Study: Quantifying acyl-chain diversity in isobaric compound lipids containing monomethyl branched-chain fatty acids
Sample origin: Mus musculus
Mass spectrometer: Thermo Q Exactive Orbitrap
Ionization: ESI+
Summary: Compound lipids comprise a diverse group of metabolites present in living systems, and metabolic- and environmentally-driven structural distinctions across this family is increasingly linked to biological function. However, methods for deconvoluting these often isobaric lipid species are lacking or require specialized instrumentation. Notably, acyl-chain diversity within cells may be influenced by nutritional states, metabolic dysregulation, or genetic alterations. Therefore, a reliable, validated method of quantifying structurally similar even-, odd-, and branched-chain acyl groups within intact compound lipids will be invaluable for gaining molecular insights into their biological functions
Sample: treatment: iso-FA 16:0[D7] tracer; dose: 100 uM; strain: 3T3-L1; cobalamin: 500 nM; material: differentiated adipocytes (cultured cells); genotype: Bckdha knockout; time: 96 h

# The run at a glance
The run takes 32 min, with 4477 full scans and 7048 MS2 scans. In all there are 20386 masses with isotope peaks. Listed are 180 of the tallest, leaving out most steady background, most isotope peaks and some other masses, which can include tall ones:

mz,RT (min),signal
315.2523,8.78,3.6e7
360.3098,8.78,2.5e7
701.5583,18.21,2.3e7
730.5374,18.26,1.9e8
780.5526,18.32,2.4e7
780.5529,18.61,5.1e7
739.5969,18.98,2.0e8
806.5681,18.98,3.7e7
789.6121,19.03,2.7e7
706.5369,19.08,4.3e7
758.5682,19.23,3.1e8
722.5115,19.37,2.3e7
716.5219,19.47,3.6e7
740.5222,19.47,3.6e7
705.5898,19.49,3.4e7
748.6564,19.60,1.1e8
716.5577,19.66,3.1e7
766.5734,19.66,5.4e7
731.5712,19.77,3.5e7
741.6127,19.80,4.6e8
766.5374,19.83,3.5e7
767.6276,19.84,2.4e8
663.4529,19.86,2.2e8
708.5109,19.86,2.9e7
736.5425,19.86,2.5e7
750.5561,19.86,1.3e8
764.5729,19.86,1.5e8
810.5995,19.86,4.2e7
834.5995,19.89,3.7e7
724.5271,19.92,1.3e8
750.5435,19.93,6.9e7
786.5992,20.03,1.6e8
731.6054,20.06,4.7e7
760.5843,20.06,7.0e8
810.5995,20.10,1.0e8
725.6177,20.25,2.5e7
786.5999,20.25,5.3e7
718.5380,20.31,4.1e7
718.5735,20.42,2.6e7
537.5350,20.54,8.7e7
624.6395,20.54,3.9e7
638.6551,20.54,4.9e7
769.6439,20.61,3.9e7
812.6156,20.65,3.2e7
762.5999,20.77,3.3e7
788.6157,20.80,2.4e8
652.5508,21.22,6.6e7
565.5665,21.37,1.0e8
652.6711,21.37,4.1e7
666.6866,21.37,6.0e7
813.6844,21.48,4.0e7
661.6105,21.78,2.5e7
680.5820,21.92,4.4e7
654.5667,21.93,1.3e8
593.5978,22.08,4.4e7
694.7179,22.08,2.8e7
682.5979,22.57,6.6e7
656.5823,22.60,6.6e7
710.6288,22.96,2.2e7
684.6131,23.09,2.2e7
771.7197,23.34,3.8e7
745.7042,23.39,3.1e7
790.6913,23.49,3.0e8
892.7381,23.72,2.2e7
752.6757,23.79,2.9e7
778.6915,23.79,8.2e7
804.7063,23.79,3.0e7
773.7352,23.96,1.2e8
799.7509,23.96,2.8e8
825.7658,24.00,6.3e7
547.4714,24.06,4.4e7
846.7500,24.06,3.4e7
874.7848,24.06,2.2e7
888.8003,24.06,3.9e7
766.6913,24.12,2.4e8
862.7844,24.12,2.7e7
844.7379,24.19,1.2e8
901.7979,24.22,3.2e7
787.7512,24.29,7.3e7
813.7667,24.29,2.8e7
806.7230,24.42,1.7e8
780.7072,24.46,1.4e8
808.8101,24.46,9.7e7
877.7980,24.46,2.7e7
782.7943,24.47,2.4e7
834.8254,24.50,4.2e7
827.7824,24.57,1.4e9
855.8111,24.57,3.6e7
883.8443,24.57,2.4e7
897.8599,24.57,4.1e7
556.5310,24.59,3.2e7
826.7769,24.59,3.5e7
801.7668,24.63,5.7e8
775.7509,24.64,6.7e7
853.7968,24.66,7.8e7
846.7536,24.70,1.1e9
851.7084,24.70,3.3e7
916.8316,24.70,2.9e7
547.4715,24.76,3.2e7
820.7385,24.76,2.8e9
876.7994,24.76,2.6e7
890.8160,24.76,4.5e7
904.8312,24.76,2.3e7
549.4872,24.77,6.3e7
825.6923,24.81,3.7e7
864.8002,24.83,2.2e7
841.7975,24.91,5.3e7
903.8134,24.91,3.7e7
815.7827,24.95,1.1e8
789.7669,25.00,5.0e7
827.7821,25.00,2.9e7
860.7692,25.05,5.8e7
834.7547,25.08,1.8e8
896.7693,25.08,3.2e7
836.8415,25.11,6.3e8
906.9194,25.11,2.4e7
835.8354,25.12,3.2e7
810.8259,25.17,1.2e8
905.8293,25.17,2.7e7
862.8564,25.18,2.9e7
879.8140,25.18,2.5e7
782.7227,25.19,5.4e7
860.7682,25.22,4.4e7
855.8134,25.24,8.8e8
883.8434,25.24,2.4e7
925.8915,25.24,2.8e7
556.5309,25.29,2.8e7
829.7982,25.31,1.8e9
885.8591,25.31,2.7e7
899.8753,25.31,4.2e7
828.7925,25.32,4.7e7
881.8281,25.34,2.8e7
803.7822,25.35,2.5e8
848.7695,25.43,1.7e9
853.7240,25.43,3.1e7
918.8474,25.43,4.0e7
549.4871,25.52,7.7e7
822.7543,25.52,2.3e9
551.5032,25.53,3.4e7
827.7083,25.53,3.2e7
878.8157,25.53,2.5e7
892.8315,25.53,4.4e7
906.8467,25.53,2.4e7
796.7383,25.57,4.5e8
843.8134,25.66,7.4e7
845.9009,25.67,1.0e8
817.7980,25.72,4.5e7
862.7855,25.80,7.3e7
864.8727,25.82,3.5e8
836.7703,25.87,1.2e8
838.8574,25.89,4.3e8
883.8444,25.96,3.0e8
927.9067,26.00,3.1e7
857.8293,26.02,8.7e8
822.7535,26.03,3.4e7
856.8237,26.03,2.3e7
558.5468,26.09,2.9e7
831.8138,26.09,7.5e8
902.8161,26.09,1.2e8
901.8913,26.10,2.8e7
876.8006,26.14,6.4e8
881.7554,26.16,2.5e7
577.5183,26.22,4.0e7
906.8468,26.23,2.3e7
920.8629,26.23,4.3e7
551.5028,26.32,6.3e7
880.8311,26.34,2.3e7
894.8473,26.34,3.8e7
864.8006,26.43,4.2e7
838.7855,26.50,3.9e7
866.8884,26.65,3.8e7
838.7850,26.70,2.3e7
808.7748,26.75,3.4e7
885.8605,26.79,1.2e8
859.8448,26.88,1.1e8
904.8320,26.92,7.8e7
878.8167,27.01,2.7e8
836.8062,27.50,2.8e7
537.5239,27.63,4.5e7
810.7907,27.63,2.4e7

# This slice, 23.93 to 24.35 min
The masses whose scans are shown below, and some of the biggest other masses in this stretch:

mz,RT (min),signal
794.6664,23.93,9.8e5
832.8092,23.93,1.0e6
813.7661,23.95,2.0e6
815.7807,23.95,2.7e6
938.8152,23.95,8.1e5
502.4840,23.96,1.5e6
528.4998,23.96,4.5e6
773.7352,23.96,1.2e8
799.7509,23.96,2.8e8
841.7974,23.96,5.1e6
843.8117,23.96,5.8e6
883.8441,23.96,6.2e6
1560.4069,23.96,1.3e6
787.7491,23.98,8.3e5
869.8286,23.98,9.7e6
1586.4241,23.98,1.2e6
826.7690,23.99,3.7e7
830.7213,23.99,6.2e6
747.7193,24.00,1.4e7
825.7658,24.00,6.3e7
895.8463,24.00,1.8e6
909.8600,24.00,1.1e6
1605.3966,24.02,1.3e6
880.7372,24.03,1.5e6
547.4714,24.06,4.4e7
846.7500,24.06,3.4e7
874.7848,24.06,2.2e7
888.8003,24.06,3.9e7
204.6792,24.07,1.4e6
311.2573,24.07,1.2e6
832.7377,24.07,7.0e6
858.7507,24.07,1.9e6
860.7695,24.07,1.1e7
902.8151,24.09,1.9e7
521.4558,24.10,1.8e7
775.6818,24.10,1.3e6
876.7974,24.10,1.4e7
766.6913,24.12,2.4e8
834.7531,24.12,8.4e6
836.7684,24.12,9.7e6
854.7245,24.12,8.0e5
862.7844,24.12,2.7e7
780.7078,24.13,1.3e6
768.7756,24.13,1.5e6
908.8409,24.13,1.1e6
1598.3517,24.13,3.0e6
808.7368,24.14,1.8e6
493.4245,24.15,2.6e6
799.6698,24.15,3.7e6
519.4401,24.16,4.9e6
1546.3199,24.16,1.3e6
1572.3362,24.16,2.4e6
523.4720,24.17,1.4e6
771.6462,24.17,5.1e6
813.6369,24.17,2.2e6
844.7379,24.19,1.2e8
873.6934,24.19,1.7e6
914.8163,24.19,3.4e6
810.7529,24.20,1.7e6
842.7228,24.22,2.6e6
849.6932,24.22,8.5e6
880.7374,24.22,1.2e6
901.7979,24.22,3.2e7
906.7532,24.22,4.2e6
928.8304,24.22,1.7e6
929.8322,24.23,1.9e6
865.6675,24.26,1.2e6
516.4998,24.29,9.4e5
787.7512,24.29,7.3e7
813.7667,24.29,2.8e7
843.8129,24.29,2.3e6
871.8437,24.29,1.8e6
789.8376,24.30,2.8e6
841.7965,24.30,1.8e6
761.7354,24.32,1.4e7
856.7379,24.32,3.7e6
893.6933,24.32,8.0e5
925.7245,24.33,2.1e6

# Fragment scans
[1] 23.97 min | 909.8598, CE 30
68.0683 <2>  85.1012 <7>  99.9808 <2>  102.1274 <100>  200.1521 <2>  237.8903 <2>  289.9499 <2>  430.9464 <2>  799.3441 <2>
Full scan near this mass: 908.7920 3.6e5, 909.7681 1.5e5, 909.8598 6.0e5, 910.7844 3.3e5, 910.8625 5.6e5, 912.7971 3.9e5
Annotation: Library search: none. Formula: undetermined. By mass alone: 102.1274 C6H16N+, 85.1012 C6H13+.

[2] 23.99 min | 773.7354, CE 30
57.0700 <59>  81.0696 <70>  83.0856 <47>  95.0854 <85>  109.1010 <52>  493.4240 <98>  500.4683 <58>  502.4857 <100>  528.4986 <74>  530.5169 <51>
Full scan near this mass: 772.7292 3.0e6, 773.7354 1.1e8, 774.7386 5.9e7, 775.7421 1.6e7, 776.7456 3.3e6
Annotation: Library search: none. Formula: undetermined. By mass alone: 109.1010 C8H13+, 95.0854 C7H11+, 83.0856 C6H11+, 81.0696 C6H9+, 57.0700 C4H9+.

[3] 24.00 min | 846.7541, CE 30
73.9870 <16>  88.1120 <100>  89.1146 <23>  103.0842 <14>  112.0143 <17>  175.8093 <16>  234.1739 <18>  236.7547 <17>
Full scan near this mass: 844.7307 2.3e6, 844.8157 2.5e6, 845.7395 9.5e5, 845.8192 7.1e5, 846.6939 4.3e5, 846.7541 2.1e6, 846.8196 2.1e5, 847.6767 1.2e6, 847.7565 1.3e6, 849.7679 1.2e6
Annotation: Tentative composition C53H100NO6+.
Fragment ions:
m/z 112.0143 C5H4O3+•

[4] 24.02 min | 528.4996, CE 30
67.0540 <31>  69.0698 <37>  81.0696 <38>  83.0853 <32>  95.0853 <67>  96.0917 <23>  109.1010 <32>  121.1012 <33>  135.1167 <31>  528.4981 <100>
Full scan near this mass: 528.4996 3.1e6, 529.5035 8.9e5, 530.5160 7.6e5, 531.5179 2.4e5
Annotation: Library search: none. Tentative formulas, best first: C32H66NO4+, score 0.53. Assuming C32H66NO4+: assigned product ions: 135.1167 C10H15+, 121.1012 C9H13+, 109.1010 C8H13+, 95.0853 C7H11+, 83.0853 C6H11+, 81.0696 C6H9+, 69.0698 C5H9+, 67.0540 C5H7+.

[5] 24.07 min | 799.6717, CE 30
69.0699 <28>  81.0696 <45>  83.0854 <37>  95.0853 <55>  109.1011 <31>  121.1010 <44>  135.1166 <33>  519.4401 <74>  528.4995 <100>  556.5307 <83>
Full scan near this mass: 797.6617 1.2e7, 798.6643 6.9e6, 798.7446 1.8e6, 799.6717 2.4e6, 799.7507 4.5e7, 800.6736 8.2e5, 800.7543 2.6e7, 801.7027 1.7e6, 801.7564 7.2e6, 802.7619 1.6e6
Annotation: Tentative composition C49H90NaO6+. What was isolated is the M+2 isotope of that ion. The spectrum may be mixed.

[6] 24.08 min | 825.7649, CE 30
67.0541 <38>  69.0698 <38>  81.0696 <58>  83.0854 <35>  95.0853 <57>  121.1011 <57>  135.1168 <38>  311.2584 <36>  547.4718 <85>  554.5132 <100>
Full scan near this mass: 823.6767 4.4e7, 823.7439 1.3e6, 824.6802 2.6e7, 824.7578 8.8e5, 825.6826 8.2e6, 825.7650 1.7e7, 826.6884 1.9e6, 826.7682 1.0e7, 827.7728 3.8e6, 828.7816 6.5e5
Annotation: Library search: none. Formula: undetermined. By mass alone: 135.1168 C10H15+, 121.1011 C9H13+, 95.0853 C7H11+, 83.0854 C6H11+, 81.0696 C6H9+, 69.0698 C5H9+, 67.0541 C5H7+.

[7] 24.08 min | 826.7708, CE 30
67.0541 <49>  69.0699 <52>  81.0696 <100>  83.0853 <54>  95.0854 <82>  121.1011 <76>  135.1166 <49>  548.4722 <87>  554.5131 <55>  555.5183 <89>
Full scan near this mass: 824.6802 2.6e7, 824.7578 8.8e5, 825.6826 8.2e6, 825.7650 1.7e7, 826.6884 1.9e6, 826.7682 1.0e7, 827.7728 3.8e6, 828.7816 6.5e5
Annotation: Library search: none. Formula: undetermined. By mass alone: 135.1166 C10H15+, 121.1011 C9H13+, 95.0854 C7H11+, 83.0853 C6H11+, 81.0696 C6H9+, 69.0699 C5H9+, 67.0541 C5H7+.

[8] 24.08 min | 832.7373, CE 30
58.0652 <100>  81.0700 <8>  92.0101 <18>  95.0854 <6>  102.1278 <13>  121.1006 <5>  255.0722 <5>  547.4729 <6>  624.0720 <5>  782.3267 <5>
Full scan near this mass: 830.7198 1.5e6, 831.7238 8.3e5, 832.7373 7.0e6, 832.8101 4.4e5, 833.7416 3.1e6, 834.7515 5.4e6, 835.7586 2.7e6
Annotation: Tentative composition C52H98NO6+.
Fragment ions:
m/z 58.0652 C3H8N+
m/z 81.0700 C6H9+
m/z 95.0854 C7H11+
m/z 102.1278 C6H16N+
m/z 121.1006 C9H13+
m/z 547.4729 C35H63O4+

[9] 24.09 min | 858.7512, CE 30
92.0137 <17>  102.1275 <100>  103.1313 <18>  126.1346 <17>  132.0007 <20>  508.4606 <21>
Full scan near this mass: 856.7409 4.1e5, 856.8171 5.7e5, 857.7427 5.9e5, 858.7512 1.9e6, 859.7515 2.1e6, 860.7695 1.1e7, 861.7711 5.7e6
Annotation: Tentative composition C54H100NO6+. This scan alone may not settle the call.
Fragment ions:
m/z 508.4606 C36H60O+•

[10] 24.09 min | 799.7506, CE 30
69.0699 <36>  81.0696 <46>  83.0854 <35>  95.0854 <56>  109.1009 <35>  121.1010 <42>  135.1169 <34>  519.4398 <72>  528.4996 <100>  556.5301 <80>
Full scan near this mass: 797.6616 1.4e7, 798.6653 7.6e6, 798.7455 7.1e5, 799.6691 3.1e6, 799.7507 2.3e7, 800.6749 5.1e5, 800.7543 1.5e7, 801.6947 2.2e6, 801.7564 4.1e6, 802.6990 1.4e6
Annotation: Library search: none. Formula: undetermined. By mass alone: 135.1169 C10H15+, 121.1010 C9H13+, 109.1009 C8H13+, 95.0854 C7H11+, 83.0854 C6H11+, 81.0696 C6H9+, 69.0699 C5H9+.

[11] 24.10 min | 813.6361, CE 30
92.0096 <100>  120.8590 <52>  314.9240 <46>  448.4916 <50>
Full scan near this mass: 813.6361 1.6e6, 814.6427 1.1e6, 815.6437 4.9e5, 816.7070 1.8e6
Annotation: Ion formula C49H90KO6+; adduct and structure open. Another ion of the same compound would help confirm this. Some main peaks are unassigned, so the spectrum may be mixed.

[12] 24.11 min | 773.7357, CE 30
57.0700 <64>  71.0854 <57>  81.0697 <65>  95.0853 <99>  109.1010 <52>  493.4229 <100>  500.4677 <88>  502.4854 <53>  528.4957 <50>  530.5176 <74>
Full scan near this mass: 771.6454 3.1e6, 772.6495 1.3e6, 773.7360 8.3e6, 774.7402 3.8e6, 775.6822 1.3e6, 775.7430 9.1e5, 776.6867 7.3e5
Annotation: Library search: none. Formula: undetermined. By mass alone: 109.1010 C8H13+, 95.0853 C7H11+, 81.0697 C6H9+, 71.0854 C5H11+, 57.0700 C4H9+.

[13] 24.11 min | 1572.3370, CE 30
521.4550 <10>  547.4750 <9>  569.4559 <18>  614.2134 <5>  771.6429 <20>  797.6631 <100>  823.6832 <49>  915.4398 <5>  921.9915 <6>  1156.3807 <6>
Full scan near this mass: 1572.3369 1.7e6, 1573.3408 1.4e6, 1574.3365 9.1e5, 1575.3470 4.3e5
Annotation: Ion formula C98H180NaO12+; adduct and structure open. Another ion of the same compound would help confirm this. Some main peaks are unassigned, so the spectrum may be mixed.

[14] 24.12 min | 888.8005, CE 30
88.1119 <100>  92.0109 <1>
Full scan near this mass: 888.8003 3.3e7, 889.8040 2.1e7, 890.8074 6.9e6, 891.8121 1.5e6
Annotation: Tentative composition C56H106NO6+.

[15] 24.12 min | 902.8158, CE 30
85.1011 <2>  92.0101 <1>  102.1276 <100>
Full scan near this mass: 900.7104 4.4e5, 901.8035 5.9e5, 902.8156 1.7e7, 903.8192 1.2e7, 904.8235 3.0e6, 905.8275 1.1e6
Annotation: Ion formula C57H108NO6+; adduct and structure open.

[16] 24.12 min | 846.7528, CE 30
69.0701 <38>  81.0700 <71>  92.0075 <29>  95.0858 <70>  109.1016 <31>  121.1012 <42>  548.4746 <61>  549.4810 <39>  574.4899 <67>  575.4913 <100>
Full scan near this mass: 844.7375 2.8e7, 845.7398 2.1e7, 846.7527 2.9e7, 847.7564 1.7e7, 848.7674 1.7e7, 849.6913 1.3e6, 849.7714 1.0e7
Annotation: Tentative composition C53H100NO6+.
Fragment ions:
m/z 69.0701 C5H9+
m/z 81.0700 C6H9+
m/z 95.0858 C7H11+
m/z 109.1016 C8H13+
m/z 121.1012 C9H13+
m/z 575.4913 C36H65NO4+•

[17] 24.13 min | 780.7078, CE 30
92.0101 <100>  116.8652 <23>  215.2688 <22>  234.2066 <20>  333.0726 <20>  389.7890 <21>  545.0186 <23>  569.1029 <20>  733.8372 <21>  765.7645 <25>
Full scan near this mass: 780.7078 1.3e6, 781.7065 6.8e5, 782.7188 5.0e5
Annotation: Ion formula C48H94NO6+; adduct and structure open. This scan alone may not settle the call. Some main peaks are unassigned, so the spectrum may be mixed.

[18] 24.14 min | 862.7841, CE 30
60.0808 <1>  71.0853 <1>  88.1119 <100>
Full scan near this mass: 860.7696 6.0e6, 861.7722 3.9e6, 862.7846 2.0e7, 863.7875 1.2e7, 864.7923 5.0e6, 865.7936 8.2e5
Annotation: Tentative composition C54H104NO6+.

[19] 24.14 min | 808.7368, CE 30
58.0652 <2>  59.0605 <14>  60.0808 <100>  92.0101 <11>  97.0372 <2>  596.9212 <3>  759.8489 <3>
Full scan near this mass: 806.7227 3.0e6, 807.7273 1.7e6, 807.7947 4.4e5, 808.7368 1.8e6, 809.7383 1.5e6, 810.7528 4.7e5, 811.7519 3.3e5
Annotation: Ion formula C50H98NO6+; adduct and structure open. This scan alone may not settle the call.
Fragment ions:
m/z 60.0808 C3H10N+

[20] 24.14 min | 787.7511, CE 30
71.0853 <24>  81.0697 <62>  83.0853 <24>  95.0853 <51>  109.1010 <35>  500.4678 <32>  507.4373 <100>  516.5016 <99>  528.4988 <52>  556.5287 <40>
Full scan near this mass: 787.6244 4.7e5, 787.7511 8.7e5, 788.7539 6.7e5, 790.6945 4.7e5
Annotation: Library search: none. Formula: undetermined. By mass alone: 109.1010 C8H13+, 95.0853 C7H11+, 83.0853 C6H11+, 81.0697 C6H9+, 71.0853 C5H11+.

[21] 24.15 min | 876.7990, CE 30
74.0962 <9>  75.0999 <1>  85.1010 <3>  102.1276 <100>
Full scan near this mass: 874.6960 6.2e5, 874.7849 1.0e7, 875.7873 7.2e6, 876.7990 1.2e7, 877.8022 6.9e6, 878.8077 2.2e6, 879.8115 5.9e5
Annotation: Tentative composition C55H106NO6+. Class: Glycerolipids.

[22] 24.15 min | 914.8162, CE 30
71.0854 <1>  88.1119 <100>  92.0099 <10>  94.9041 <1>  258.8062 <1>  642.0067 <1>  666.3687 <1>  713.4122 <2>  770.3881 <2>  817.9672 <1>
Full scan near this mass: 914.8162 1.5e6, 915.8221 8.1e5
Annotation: Tentative composition C58H108NO6+.

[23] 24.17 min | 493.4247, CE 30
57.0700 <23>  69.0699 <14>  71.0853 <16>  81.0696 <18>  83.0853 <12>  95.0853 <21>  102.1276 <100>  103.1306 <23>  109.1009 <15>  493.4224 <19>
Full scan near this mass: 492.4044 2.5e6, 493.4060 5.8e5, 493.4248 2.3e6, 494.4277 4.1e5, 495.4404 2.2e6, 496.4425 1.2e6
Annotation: Ion formula C31H57O4+; adduct and structure open. Possibly formed in the source.
Fragment ions:
m/z 57.0700 C4H9+
m/z 69.0699 C5H9+
m/z 71.0853 C5H11+
m/z 81.0696 C6H9+
m/z 83.0853 C6H11+
m/z 95.0853 C7H11+
m/z 109.1009 C8H13+
m/z 493.4224 C31H57O4+ precursor

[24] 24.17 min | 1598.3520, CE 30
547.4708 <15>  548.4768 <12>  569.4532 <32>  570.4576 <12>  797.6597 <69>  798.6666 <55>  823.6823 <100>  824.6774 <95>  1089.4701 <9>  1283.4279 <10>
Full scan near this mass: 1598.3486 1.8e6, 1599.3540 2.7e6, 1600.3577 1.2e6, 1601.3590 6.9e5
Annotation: Tentative composition C102H181O12+. Another ion of the same compound would help confirm this. Some main peaks are unassigned, so the spectrum may be mixed.

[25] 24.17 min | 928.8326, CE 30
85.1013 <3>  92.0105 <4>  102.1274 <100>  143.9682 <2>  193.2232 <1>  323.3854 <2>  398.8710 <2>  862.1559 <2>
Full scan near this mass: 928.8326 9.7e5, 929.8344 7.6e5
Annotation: Tentative composition C59H110NO6+.

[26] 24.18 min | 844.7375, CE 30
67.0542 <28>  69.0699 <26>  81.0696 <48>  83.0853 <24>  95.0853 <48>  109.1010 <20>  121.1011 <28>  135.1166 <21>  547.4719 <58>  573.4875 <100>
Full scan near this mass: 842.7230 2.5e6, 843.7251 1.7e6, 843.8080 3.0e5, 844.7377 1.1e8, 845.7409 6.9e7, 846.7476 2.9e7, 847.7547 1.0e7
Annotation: Lipid: TG 50:4 (C53H94O6, [M+NH4]+). Sum composition; the individual chains are not resolved.
Fragment ions:
m/z 67.0542 C5H7+
m/z 69.0699 C5H9+
m/z 81.0696 C6H9+
m/z 83.0853 C6H11+
m/z 95.0853 C7H11+
m/z 109.1010 C8H13+
m/z 121.1011 C9H13+
m/z 135.1166 C10H15+
m/z 547.4719 C35H63O4+
m/z 573.4875 C37H65O4+

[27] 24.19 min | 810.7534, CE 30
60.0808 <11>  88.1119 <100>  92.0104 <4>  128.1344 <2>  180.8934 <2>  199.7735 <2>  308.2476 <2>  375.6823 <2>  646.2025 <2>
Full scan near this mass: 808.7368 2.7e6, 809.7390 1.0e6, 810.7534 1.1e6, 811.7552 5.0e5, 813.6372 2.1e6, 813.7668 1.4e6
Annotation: Tentative composition C50H100NO6+.

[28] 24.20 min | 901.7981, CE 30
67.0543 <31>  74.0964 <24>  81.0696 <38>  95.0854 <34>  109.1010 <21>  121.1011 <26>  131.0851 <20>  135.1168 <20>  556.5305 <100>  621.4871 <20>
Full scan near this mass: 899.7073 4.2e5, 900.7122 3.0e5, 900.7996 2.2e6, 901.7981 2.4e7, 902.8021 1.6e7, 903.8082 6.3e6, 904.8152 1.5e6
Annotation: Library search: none. Formula: undetermined. By mass alone: 135.1168 C10H15+, 131.0851 C10H11+, 121.1011 C9H13+, 109.1010 C8H13+, 95.0854 C7H11+, 81.0696 C6H9+, 74.0964 C4H12N+, 67.0543 C5H7+.

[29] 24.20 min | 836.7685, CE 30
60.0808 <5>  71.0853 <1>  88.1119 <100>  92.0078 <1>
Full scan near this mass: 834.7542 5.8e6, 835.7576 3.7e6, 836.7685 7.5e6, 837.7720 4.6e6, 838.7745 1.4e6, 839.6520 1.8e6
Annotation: Tentative composition C52H102NO6+.

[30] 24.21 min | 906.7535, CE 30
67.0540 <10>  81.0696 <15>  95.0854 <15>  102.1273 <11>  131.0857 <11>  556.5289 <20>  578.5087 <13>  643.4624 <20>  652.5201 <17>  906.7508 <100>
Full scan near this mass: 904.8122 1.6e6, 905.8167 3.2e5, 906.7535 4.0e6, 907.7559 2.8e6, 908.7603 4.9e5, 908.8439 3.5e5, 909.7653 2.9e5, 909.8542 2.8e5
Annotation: Tentative composition C58H100NO6+. Class: Glycerolipids.
Fragment ions:
m/z 67.0540 C5H7+
m/z 81.0696 C6H9+
m/z 95.0854 C7H11+
m/z 131.0857 C10H11+
m/z 556.5289 C34H70NO4+
m/z 906.7508 C58H100NO6+ precursor

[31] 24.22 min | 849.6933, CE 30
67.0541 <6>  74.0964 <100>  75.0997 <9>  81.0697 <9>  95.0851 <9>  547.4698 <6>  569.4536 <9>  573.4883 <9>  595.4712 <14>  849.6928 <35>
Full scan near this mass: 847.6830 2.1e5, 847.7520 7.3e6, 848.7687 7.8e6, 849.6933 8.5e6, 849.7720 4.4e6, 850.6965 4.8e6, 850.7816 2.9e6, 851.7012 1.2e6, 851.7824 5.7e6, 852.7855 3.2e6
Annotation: Appears at about the same time as scan 26, and together they fit one molecule, C53H94O6, as [M+NH4]+ there and [M+Na]+ here. The ion is then C53H94NaO6+.

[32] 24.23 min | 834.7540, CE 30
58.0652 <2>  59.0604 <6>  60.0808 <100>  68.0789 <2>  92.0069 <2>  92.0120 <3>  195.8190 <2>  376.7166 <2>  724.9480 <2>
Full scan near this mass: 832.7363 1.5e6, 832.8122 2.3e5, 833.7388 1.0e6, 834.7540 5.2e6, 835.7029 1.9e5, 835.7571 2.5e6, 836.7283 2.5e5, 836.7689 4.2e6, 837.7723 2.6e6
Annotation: Tentative composition C52H100NO6+.

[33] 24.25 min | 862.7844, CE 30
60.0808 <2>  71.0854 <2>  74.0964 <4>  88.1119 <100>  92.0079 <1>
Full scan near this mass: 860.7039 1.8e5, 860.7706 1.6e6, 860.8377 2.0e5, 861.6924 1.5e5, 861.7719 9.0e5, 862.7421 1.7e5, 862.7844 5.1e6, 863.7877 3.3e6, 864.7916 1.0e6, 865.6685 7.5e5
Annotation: Tentative composition C54H104NO6+.

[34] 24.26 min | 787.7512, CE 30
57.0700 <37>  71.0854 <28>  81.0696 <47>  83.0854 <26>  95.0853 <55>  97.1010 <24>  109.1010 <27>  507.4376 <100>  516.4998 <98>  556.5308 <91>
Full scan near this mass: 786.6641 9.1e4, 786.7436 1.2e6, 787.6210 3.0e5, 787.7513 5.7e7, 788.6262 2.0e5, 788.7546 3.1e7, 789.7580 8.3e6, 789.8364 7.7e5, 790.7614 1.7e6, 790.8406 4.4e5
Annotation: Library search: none. Formula: undetermined. By mass alone: 109.1010 C8H13+, 97.1010 C7H13+, 95.0853 C7H11+, 83.0854 C6H11+, 81.0696 C6H9+, 71.0854 C5H11+, 57.0700 C4H9+.

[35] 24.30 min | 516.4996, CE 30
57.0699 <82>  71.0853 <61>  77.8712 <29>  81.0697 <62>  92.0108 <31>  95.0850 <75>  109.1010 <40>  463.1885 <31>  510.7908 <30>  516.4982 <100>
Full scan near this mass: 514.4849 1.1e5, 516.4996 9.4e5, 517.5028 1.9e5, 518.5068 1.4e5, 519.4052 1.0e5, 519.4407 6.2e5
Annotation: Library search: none. Tentative formulas, best first: C31H66NO4+, score 0.52. Assuming C31H66NO4+: peaks explained: 109.1010 C8H13+, 95.0850 C7H11+, 81.0697 C6H9+, 71.0853 C5H11+, 57.0699 C4H9+.

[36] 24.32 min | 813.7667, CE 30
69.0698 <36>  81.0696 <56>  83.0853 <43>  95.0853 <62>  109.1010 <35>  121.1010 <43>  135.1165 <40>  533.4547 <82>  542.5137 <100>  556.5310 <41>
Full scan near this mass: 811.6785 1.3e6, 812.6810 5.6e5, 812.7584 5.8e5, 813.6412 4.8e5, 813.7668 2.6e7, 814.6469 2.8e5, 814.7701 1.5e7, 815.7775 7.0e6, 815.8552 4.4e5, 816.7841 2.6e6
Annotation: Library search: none. Formula: undetermined. By mass alone: 135.1165 C10H15+, 121.1010 C9H13+, 109.1010 C8H13+, 95.0853 C7H11+, 83.0853 C6H11+, 81.0696 C6H9+, 69.0698 C5H9+.

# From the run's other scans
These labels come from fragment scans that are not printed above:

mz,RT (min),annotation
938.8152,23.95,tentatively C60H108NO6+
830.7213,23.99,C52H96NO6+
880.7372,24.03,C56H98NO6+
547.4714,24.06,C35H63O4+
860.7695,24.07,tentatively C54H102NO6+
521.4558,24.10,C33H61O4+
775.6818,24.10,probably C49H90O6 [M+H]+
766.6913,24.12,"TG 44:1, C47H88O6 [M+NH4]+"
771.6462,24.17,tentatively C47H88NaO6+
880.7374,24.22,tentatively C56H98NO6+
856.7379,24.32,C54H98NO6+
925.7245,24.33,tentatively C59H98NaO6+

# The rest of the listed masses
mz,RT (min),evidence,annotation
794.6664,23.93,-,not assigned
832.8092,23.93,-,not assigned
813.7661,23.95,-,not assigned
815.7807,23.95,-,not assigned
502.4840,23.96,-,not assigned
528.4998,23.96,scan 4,not assigned
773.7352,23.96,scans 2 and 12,not assigned
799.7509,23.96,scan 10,not assigned
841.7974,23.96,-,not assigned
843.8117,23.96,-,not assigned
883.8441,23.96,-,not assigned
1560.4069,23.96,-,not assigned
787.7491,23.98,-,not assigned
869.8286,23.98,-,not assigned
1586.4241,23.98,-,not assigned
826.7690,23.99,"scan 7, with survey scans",probably an isotope peak of 825.7658
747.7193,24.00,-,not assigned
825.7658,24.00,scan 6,not assigned
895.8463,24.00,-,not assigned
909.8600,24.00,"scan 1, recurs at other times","not assigned (perhaps background, or a peak's tail)"
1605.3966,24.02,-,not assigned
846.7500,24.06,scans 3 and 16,tentatively C53H100NO6+
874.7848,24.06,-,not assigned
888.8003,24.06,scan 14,tentatively C56H106NO6+
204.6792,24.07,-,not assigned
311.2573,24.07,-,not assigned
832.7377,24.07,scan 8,tentatively C52H98NO6+
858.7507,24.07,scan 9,tentatively C54H100NO6+
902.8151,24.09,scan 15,C57H108NO6+
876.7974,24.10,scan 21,tentatively C55H106NO6+
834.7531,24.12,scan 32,tentatively C52H100NO6+
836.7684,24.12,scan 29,tentatively C52H102NO6+
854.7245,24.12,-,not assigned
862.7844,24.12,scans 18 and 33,tentatively C54H104NO6+
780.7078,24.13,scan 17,probably C48H94NO6+ (the spectrum may be mixed)
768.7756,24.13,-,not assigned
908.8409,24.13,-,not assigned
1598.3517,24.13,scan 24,tentatively C102H181O12+ (the spectrum may be mixed)
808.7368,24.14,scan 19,probably C50H98NO6+
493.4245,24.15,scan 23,probably C31H57O4+
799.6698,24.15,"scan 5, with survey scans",probably an isotope peak of 797.6617
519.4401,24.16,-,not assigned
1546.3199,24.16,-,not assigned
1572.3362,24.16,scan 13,probably C98H180NaO12+ (the spectrum may be mixed)
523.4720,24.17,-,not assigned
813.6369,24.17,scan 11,probably C49H90KO6+ (the spectrum may be mixed)
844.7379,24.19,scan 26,"TG 50:4, C53H94O6 [M+NH4]+"
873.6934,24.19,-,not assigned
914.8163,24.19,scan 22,tentatively C58H108NO6+
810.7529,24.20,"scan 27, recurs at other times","tentatively C50H100NO6+ (perhaps background, or a peak's tail)"
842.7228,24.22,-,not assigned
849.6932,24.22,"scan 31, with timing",probably [M+Na]+ of the molecule that gives 844.7379 (TG 50:4)
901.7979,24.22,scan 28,not assigned
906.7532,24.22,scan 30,tentatively C58H100NO6+
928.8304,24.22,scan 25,tentatively C59H110NO6+
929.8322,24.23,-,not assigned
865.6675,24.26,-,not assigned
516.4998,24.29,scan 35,not assigned
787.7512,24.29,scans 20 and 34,not assigned
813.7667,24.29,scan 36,not assigned
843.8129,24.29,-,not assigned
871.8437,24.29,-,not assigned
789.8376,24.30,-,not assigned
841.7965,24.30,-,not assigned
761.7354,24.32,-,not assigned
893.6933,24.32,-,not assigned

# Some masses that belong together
- At 24.19 min, 2 masses probably come from one molecule, TG 50:4 (C53H94O6): 844.7379 [M+NH4]+ and 849.6932 [M+Na]+.